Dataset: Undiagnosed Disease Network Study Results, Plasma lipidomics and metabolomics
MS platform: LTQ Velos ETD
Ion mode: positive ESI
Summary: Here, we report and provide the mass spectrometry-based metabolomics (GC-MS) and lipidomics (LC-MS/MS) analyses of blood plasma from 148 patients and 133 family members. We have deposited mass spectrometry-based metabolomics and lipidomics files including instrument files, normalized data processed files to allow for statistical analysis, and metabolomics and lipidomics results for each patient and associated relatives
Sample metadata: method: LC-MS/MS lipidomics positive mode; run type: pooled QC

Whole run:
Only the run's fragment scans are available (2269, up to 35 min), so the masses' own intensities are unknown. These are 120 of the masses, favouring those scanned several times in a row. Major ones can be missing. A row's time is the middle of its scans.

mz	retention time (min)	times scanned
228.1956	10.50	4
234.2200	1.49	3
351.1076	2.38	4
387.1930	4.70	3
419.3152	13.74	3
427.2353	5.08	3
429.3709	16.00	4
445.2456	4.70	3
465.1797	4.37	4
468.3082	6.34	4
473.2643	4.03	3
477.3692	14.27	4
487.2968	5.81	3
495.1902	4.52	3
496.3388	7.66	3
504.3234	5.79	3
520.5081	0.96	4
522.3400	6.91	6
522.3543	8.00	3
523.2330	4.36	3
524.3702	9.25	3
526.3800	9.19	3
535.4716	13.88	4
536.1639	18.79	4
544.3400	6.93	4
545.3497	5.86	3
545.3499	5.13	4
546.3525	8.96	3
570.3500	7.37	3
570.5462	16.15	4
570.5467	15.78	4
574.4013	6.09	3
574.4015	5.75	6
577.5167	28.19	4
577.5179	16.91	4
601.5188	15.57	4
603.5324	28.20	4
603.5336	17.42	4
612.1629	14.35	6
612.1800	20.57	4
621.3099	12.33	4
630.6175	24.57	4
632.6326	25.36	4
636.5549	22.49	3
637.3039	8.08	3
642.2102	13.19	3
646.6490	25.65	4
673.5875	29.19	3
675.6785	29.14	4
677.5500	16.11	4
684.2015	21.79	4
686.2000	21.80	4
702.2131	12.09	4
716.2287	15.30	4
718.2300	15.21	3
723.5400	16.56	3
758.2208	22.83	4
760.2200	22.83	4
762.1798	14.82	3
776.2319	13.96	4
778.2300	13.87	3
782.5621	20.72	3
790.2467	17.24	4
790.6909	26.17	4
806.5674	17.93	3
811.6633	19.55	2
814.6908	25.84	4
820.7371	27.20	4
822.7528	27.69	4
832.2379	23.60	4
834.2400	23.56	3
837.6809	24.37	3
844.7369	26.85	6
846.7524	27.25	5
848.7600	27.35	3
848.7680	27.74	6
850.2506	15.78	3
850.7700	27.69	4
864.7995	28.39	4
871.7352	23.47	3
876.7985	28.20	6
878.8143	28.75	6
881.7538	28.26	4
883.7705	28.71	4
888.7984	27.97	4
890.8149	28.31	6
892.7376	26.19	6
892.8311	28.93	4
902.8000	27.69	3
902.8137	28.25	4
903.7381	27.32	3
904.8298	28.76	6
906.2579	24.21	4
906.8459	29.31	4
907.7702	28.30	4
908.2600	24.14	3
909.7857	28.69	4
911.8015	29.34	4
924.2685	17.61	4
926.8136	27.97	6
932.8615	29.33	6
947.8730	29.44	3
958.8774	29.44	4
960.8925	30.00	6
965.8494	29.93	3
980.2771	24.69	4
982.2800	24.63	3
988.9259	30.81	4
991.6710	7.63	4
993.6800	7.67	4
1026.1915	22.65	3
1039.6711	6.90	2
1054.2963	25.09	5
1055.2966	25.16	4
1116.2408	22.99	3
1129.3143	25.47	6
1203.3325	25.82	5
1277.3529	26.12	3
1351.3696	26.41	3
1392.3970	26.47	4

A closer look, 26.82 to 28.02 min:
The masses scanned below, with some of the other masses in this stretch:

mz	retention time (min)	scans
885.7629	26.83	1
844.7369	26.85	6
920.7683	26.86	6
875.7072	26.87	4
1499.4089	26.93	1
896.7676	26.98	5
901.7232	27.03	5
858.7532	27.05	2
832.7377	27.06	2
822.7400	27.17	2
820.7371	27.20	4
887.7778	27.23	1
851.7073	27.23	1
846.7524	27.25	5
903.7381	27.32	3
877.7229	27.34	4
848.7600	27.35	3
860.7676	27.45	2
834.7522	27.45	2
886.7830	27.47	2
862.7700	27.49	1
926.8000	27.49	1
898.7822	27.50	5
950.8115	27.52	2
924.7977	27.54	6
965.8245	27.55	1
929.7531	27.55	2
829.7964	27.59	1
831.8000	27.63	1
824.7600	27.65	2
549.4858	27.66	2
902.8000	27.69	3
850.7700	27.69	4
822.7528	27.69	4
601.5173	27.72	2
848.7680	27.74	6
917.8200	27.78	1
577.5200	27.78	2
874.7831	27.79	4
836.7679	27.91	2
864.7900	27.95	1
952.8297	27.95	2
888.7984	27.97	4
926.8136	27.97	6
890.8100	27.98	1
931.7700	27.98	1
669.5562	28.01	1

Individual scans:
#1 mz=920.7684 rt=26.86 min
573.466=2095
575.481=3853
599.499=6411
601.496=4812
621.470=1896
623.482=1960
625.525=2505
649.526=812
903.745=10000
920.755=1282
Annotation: Ion formula C59H102NO6+; adduct and structure open. Class: Glycerolipids.
Peaks: 573.466: C40H61O2+; 575.481: C40H63O2+; 601.496: C42H65O2+; 903.745: C59H99O6+ (NH3 lost)

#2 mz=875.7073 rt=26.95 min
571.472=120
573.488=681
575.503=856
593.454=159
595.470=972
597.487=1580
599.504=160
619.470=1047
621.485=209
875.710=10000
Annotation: C55H96NaO6+; most likely C55H96O6 as [M+Na]+. No structure assigned. Class: Glycerolipids.
Peaks: 599.504: C39H67O4+; 619.470: C39H64NaO4+; 875.710: C55H96NaO6+ precursor

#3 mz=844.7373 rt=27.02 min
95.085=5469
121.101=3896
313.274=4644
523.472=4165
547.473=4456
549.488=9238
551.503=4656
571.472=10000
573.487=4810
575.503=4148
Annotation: [M+NH4]+ of TG 50:4, C53H94O6 (rule-based lipid annotation). Sum composition; the individual chains are not resolved.
Peaks: 95.085: C7H11+; 121.101: C9H13+; 313.274: C19H37O3+; 523.472: C33H63O4+; 547.473: C35H63O4+; 549.488: C35H65O4+; 551.503: C35H67O4+; 571.472: C37H63O4+; 573.487: C37H65O4+; 575.503: C37H67O4+

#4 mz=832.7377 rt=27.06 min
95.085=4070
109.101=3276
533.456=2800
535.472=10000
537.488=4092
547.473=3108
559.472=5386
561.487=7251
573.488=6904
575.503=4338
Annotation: Level 3: TG 49:3 | C52H94O6 | [M+NH4]+.
Peaks: 95.085: C7H11+; 109.101: C8H13+; 533.456: C34H61O4+; 535.472: C34H63O4+; 537.488: C34H65O4+; 547.473: C35H63O4+; 559.472: C36H63O4+; 561.487: C36H65O4+; 573.488: C37H65O4+; 575.503: C37H67O4+

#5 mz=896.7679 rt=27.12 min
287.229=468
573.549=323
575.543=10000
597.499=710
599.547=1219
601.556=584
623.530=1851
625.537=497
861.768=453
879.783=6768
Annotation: Ion formula C57H102NO6+; adduct and structure open. Class: Glycerolipids.
Peaks: 575.543: C41H69N+•; 601.556: C40H73O3+; 623.530: C41H69NO3+•; 625.537: C38H73O6+

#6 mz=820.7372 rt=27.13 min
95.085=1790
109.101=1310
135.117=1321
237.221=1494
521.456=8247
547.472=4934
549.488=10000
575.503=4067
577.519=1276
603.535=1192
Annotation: triacylglycerol; TG 48:2; C51H94O6; [M+NH4]+.
Peaks: 95.085: C7H11+; 109.101: C8H13+; 135.117: C10H15+; 237.221: C16H29O+; 521.456: C33H61O4+; 547.472: C35H63O4+; 549.488: C35H65O4+; 575.503: C37H67O4+; 577.519: C37H69O4+; 603.535: C39H71O4+

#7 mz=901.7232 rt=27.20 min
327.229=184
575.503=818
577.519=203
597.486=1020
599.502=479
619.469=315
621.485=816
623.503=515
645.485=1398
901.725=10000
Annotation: C57H98NaO6+; most likely C57H98O6 as [M+Na]+. No structure assigned. Class: Glycerolipids.
Peaks: 327.229: C20H32NaO2+; 645.485: C41H66NaO4+; 901.725: C57H98NaO6+ precursor

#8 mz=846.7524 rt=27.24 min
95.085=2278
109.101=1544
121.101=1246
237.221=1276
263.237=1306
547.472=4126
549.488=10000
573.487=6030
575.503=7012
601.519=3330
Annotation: [M+NH4]+ of TG 50:3, C53H96O6 (rule-based lipid annotation).
Peaks: 95.085: C7H11+; 109.101: C8H13+; 121.101: C9H13+; 237.221: C16H29O+; 263.237: C18H31O+; 547.472: C35H63O4+; 549.488: C35H65O4+; 573.487: C37H65O4+; 575.503: C37H67O4+; 601.519: C39H69O4+

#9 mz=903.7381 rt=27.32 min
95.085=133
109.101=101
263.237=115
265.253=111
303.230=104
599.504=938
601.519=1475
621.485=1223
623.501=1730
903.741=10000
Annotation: C57H100NaO6+; most likely C57H100O6 as [M+Na]+. No structure assigned. Class: Glycerolipids.
Peaks: 95.085: C7H11+; 109.101: C8H13+; 263.237: C18H31O+; 265.253: C18H33O+; 303.230: C18H32NaO2+; 599.504: C39H67O4+; 903.741: C57H100NaO6+ precursor

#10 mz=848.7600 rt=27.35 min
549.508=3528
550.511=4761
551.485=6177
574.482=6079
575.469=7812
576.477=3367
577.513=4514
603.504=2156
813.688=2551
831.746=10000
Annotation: Ion formula C53H100NO6+; adduct and structure open. The selected precursor is its M+2 isotope peak.

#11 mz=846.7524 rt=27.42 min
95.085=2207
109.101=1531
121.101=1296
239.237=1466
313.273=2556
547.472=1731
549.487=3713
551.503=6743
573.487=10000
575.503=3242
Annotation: Level 3: TG 50:3 | C53H96O6 | [M+NH4]+.
Peaks: 95.085: C7H11+; 109.101: C8H13+; 121.101: C9H13+; 239.237: C16H31O+; 313.273: C19H37O3+; 547.472: C35H63O4+; 549.487: C35H65O4+; 551.503: C35H67O4+; 573.487: C37H65O4+; 575.503: C37H67O4+

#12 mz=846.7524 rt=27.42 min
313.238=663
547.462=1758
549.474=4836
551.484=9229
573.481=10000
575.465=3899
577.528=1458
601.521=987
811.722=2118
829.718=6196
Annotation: Ion formula C53H100NO6+; adduct and structure open.

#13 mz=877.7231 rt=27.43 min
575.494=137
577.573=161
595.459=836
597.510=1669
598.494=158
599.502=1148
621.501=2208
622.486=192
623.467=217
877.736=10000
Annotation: Tentative composition C55H98NaO6+. A better scan would help confirm this.

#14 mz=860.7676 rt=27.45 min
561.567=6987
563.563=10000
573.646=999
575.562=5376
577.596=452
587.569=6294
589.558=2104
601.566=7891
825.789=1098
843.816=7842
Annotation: Ion formula C54H102NO6+; adduct and structure open. Class: Glycerolipids. A better scan would help confirm this.
Peaks: 589.558: C39H73O3+

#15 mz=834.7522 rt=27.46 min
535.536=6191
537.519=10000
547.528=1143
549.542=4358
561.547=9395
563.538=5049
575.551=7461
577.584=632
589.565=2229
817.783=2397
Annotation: Tentative composition C52H100NO6+.

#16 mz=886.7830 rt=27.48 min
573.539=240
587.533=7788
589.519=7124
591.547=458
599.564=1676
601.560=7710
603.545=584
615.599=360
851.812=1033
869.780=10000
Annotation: Ion formula C56H104NO6+; adduct and structure open. Class: Glycerolipids.
Peaks: 589.519: C38H69O4+; 599.564: C40H73NO2+•; 869.780: C56H103NO5+•

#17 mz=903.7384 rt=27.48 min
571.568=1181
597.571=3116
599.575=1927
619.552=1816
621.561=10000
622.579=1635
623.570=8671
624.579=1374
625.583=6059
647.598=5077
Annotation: Tentative composition C57H100NaO6+. A better scan would help confirm this.

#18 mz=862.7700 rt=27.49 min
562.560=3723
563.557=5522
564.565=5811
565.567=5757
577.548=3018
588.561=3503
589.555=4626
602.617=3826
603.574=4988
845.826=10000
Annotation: Tentative composition C54H102NO6+. The selected precursor is its M+2 isotope peak.

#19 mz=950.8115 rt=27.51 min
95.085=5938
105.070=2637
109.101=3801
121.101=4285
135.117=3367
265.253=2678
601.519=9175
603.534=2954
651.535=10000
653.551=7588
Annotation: [M+NH4]+ of TG 58:7, C61H104O6 (rule-based lipid annotation).
Peaks: 95.085: C7H11+; 105.070: C8H9+; 109.101: C8H13+; 121.101: C9H13+; 135.117: C10H15+; 265.253: C18H33O+; 601.519: C39H69O4+; 603.534: C39H71O4+; 651.535: C43H71O4+; 653.551: C43H73O4+

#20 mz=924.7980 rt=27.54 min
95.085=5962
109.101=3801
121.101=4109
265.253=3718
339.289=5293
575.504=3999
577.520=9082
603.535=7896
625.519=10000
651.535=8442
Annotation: Level 3: TG 56:6 | C59H102O6 | [M+NH4]+.
Peaks: 95.085: C7H11+; 109.101: C8H13+; 121.101: C9H13+; 265.253: C18H33O+; 339.289: C21H39O3+; 575.504: C37H67O4+; 577.520: C37H69O4+; 603.535: C39H71O4+; 625.519: C41H69O4+; 651.535: C43H71O4+

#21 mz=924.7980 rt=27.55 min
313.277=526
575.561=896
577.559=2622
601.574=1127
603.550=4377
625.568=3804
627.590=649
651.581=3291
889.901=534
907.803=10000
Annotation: Tentative composition C59H106NO6+.

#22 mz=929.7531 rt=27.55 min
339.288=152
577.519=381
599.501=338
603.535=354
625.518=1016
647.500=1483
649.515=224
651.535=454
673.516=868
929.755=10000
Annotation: Appears at about the same time as scan 20, and together they fit one molecule, C59H102O6, as [M+NH4]+ there and [M+Na]+ here. That would make the ion C59H102NaO6+.
Peaks: 649.515: C41H70NaO4+; 673.516: C43H70NaO4+; 929.755: C59H102NaO6+ precursor

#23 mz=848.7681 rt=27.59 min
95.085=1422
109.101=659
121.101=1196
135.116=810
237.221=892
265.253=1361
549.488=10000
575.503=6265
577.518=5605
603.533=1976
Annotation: Lipid: TG 50:2 (C53H98O6, [M+NH4]+).
Peaks: 95.085: C7H11+; 109.101: C8H13+; 121.101: C9H13+; 135.116: C10H15+; 237.221: C16H29O+; 265.253: C18H33O+; 549.488: C35H65O4+; 575.503: C37H67O4+; 577.518: C37H69O4+; 603.533: C39H71O4+

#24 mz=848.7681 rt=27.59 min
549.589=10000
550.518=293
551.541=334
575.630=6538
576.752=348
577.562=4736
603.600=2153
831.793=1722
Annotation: Tentative composition C53H102NO6+. A better scan would help confirm this.

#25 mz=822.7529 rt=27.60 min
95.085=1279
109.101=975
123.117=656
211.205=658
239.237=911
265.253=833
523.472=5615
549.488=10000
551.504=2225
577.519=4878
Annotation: Lipid: TG 48:1 (C51H96O6, [M+NH4]+).
Peaks: 95.085: C7H11+; 109.101: C8H13+; 123.117: C9H15+; 211.205: C14H27O+; 239.237: C16H31O+; 265.253: C18H33O+; 523.472: C33H63O4+; 549.488: C35H65O4+; 551.504: C35H67O4+; 577.519: C37H69O4+

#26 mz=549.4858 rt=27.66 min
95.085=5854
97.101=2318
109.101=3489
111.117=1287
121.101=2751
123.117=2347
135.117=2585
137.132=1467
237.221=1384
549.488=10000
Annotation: C35H65O4+; most likely C35H66O5 as [M+H-H2O]+. No structure assigned. Class: Glycerolipids.
Peaks: 95.085: C7H11+; 97.101: C7H13+; 109.101: C8H13+; 111.117: C8H15+; 121.101: C9H13+; 123.117: C9H15+; 135.117: C10H15+; 137.132: C10H17+; 237.221: C16H29O+; 549.488: C35H65O4+ precursor

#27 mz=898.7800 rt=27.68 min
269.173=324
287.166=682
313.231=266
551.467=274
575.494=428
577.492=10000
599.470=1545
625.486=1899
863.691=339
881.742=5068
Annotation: Tentative composition C57H104NO6+. A better scan would help confirm this. Much of the strong signal is not assigned to this ion.

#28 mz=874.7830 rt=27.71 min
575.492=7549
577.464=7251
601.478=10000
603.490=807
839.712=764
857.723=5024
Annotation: Tentative composition C55H104NO6+. Much of the strong signal is not assigned to this ion.

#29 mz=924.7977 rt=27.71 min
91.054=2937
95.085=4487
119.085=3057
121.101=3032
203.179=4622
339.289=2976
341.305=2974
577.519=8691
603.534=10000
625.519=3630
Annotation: Level 3: TG 56:6 | C59H102O6 | [M+NH4]+.
Peaks: 91.054: C7H7+; 95.085: C7H11+; 119.085: C9H11+; 121.101: C9H13+; 203.179: C15H23+; 339.289: C21H39O3+; 341.305: C21H41O3+; 577.519: C37H69O4+; 603.534: C39H71O4+; 625.519: C41H69O4+

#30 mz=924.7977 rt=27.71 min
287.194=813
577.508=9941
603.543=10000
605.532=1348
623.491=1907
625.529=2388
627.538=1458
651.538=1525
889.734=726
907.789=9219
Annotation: Ion formula C59H106NO6+; adduct and structure open.
Peaks: 577.508: C36H67NO4+•; 605.532: C42H69O2+; 623.491: C40H65NO4+•

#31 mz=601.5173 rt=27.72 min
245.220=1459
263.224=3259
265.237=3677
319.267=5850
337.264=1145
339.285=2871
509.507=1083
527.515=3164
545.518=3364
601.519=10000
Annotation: Tentative composition C39H69O4+. A better scan would help confirm this. Much of the strong signal is not assigned to this ion.

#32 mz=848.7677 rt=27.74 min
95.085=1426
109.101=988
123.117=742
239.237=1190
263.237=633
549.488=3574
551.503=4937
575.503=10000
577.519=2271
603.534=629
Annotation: Level 3: TG 50:2 | C53H98O6 | [M+NH4]+.
Peaks: 95.085: C7H11+; 109.101: C8H13+; 123.117: C9H15+; 239.237: C16H31O+; 263.237: C18H31O+; 549.488: C35H65O4+; 551.503: C35H67O4+; 575.503: C37H67O4+; 577.519: C37H69O4+; 603.534: C39H71O4+

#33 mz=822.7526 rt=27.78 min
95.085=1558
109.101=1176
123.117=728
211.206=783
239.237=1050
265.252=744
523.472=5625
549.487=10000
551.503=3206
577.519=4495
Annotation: Lipid: TG 48:1 (C51H96O6, [M+NH4]+).
Peaks: 95.085: C7H11+; 109.101: C8H13+; 123.117: C9H15+; 211.206: C14H27O+; 239.237: C16H31O+; 265.252: C18H33O+; 523.472: C33H63O4+; 549.487: C35H65O4+; 551.503: C35H67O4+; 577.519: C37H69O4+

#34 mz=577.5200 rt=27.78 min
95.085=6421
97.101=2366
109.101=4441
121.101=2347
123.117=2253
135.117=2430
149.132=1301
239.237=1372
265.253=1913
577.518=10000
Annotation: Ion formula C37H69O4+; adduct and structure open. Class: Glycerolipids.
Peaks: 95.085: C7H11+; 97.101: C7H13+; 109.101: C8H13+; 121.101: C9H13+; 123.117: C9H15+; 135.117: C10H15+; 149.132: C11H17+; 239.237: C16H31O+; 265.253: C18H33O+; 577.518: C37H69O4+ precursor

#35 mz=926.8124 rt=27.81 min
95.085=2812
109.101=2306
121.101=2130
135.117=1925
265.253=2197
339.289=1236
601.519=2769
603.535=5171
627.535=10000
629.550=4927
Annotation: Lipid: TG 56:5 (C59H104O6, [M+NH4]+).
Peaks: 95.085: C7H11+; 109.101: C8H13+; 121.101: C9H13+; 135.117: C10H15+; 265.253: C18H33O+; 339.289: C21H39O3+; 601.519: C39H69O4+; 603.535: C39H71O4+; 627.535: C41H71O4+; 629.550: C41H73O4+

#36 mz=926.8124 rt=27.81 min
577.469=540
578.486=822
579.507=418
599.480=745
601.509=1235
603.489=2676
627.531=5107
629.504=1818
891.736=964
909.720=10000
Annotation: Ion formula C59H108NO6+; adduct and structure open. A better scan would help confirm this.

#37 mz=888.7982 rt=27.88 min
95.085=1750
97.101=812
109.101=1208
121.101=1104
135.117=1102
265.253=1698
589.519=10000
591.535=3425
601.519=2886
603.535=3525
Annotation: Level 3: TG 53:3 | C56H102O6 | [M+NH4]+.
Peaks: 95.085: C7H11+; 97.101: C7H13+; 109.101: C8H13+; 121.101: C9H13+; 135.117: C10H15+; 265.253: C18H33O+; 589.519: C38H69O4+; 591.535: C38H71O4+; 601.519: C39H69O4+; 603.535: C39H71O4+

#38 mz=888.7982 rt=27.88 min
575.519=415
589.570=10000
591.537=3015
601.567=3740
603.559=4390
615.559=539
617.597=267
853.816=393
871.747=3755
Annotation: Ion formula C56H106NO6+; adduct and structure open. A better scan would help confirm this.

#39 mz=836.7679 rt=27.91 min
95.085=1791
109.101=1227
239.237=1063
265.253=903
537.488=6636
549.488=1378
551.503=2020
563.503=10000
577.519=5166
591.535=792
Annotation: [M+NH4]+ of TG 49:1, C52H98O6 (rule-based lipid annotation).
Peaks: 95.085: C7H11+; 109.101: C8H13+; 239.237: C16H31O+; 265.253: C18H33O+; 537.488: C34H65O4+; 549.488: C35H65O4+; 551.503: C35H67O4+; 563.503: C36H67O4+; 577.519: C37H69O4+; 591.535: C38H71O4+

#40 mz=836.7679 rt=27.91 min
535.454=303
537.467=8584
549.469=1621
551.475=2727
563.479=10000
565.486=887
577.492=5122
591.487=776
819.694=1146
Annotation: Tentative composition C52H102NO6+. A better scan would help confirm this. Much of the strong signal is not assigned to this ion.

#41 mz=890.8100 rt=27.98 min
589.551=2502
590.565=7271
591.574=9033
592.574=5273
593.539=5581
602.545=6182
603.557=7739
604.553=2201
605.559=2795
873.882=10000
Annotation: Tentative composition C56H108NO6+. A better scan would help confirm this.

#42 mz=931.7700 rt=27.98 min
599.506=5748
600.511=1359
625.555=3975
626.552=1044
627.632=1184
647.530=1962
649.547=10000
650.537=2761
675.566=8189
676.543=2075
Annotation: Elutes with scan 35, and together they fit one molecule, C59H104O6, as [M+NH4]+ there and [M+Na]+ here. That would make the ion C59H104NaO6+.

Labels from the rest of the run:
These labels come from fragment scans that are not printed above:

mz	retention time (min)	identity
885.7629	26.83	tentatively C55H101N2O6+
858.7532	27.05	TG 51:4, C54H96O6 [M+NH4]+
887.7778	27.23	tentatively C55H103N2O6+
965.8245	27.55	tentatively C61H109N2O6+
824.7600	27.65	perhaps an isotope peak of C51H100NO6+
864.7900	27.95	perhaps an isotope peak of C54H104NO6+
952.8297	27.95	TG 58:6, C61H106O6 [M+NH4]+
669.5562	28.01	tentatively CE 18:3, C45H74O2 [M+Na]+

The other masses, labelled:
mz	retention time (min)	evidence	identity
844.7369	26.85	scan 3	TG 50:4, C53H94O6 [M+NH4]+
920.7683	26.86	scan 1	C59H102NO6+
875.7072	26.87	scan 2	probably C55H96O6 [M+Na]+
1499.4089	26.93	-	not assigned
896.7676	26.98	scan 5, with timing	probably [M+NH4]+ of the molecule that gives 901.7232 (C57H98O6)
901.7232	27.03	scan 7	probably C57H98O6 [M+Na]+
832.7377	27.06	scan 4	TG 49:3, C52H94O6 [M+NH4]+
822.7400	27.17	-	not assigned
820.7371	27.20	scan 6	TG 48:2, C51H94O6 [M+NH4]+
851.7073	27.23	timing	probably [M+Na]+ of the molecule that gives 846.7524 (TG 50:3)
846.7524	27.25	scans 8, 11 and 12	TG 50:3, C53H96O6 [M+NH4]+
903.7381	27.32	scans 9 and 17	probably C57H100O6 [M+Na]+
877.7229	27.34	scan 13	tentatively C55H98NaO6+
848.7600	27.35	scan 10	perhaps an isotope peak of C53H100NO6+
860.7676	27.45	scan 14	probably C54H102NO6+
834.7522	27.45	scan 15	tentatively C52H100NO6+
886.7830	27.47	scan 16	C56H104NO6+
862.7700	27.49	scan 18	perhaps an isotope peak of C54H102NO6+
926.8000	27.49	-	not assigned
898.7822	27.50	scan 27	tentatively C57H104NO6+ (the spectrum may be mixed)
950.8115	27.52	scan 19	TG 58:7, C61H104O6 [M+NH4]+
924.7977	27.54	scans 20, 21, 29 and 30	TG 56:6, C59H102O6 [M+NH4]+
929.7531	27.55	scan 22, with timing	probably [M+Na]+ of the molecule that gives 924.7977 (TG 56:6)
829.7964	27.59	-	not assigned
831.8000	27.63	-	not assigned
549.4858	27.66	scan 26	probably C35H66O5 [M+H-H2O]+
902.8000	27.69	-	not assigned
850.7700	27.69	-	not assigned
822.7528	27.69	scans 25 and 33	TG 48:1, C51H96O6 [M+NH4]+
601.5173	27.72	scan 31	tentatively C39H69O4+ (the spectrum may be mixed)
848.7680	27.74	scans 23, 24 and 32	TG 50:2, C53H98O6 [M+NH4]+
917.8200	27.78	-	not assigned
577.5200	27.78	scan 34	C37H69O4+
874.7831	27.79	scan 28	tentatively C55H104NO6+ (the spectrum may be mixed)
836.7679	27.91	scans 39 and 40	TG 49:1, C52H98O6 [M+NH4]+
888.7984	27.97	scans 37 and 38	TG 53:3, C56H102O6 [M+NH4]+
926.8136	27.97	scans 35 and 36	TG 56:5, C59H104O6 [M+NH4]+
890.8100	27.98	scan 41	tentatively C56H108NO6+
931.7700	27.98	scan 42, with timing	probably [M+Na]+ of the molecule that gives 926.8136 (TG 56:5)

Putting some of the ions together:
- At 27.03 min, 2 masses probably come from one molecule, C57H98O6: 901.7232 [M+Na]+ and 896.7676 [M+NH4]+.
- At 27.25 min, 2 masses probably come from one molecule, TG 50:3 (C53H96O6): 846.7524 [M+NH4]+ and 851.7073 [M+Na]+.
- At 27.54 min, 2 masses probably come from one molecule, TG 56:6 (C59H102O6): 924.7977 [M+NH4]+ and 929.7531 [M+Na]+.
- At 27.97 min, 2 masses probably come from one molecule, TG 56:5 (C59H104O6): 926.8136 [M+NH4]+ and 931.7700 [M+Na]+.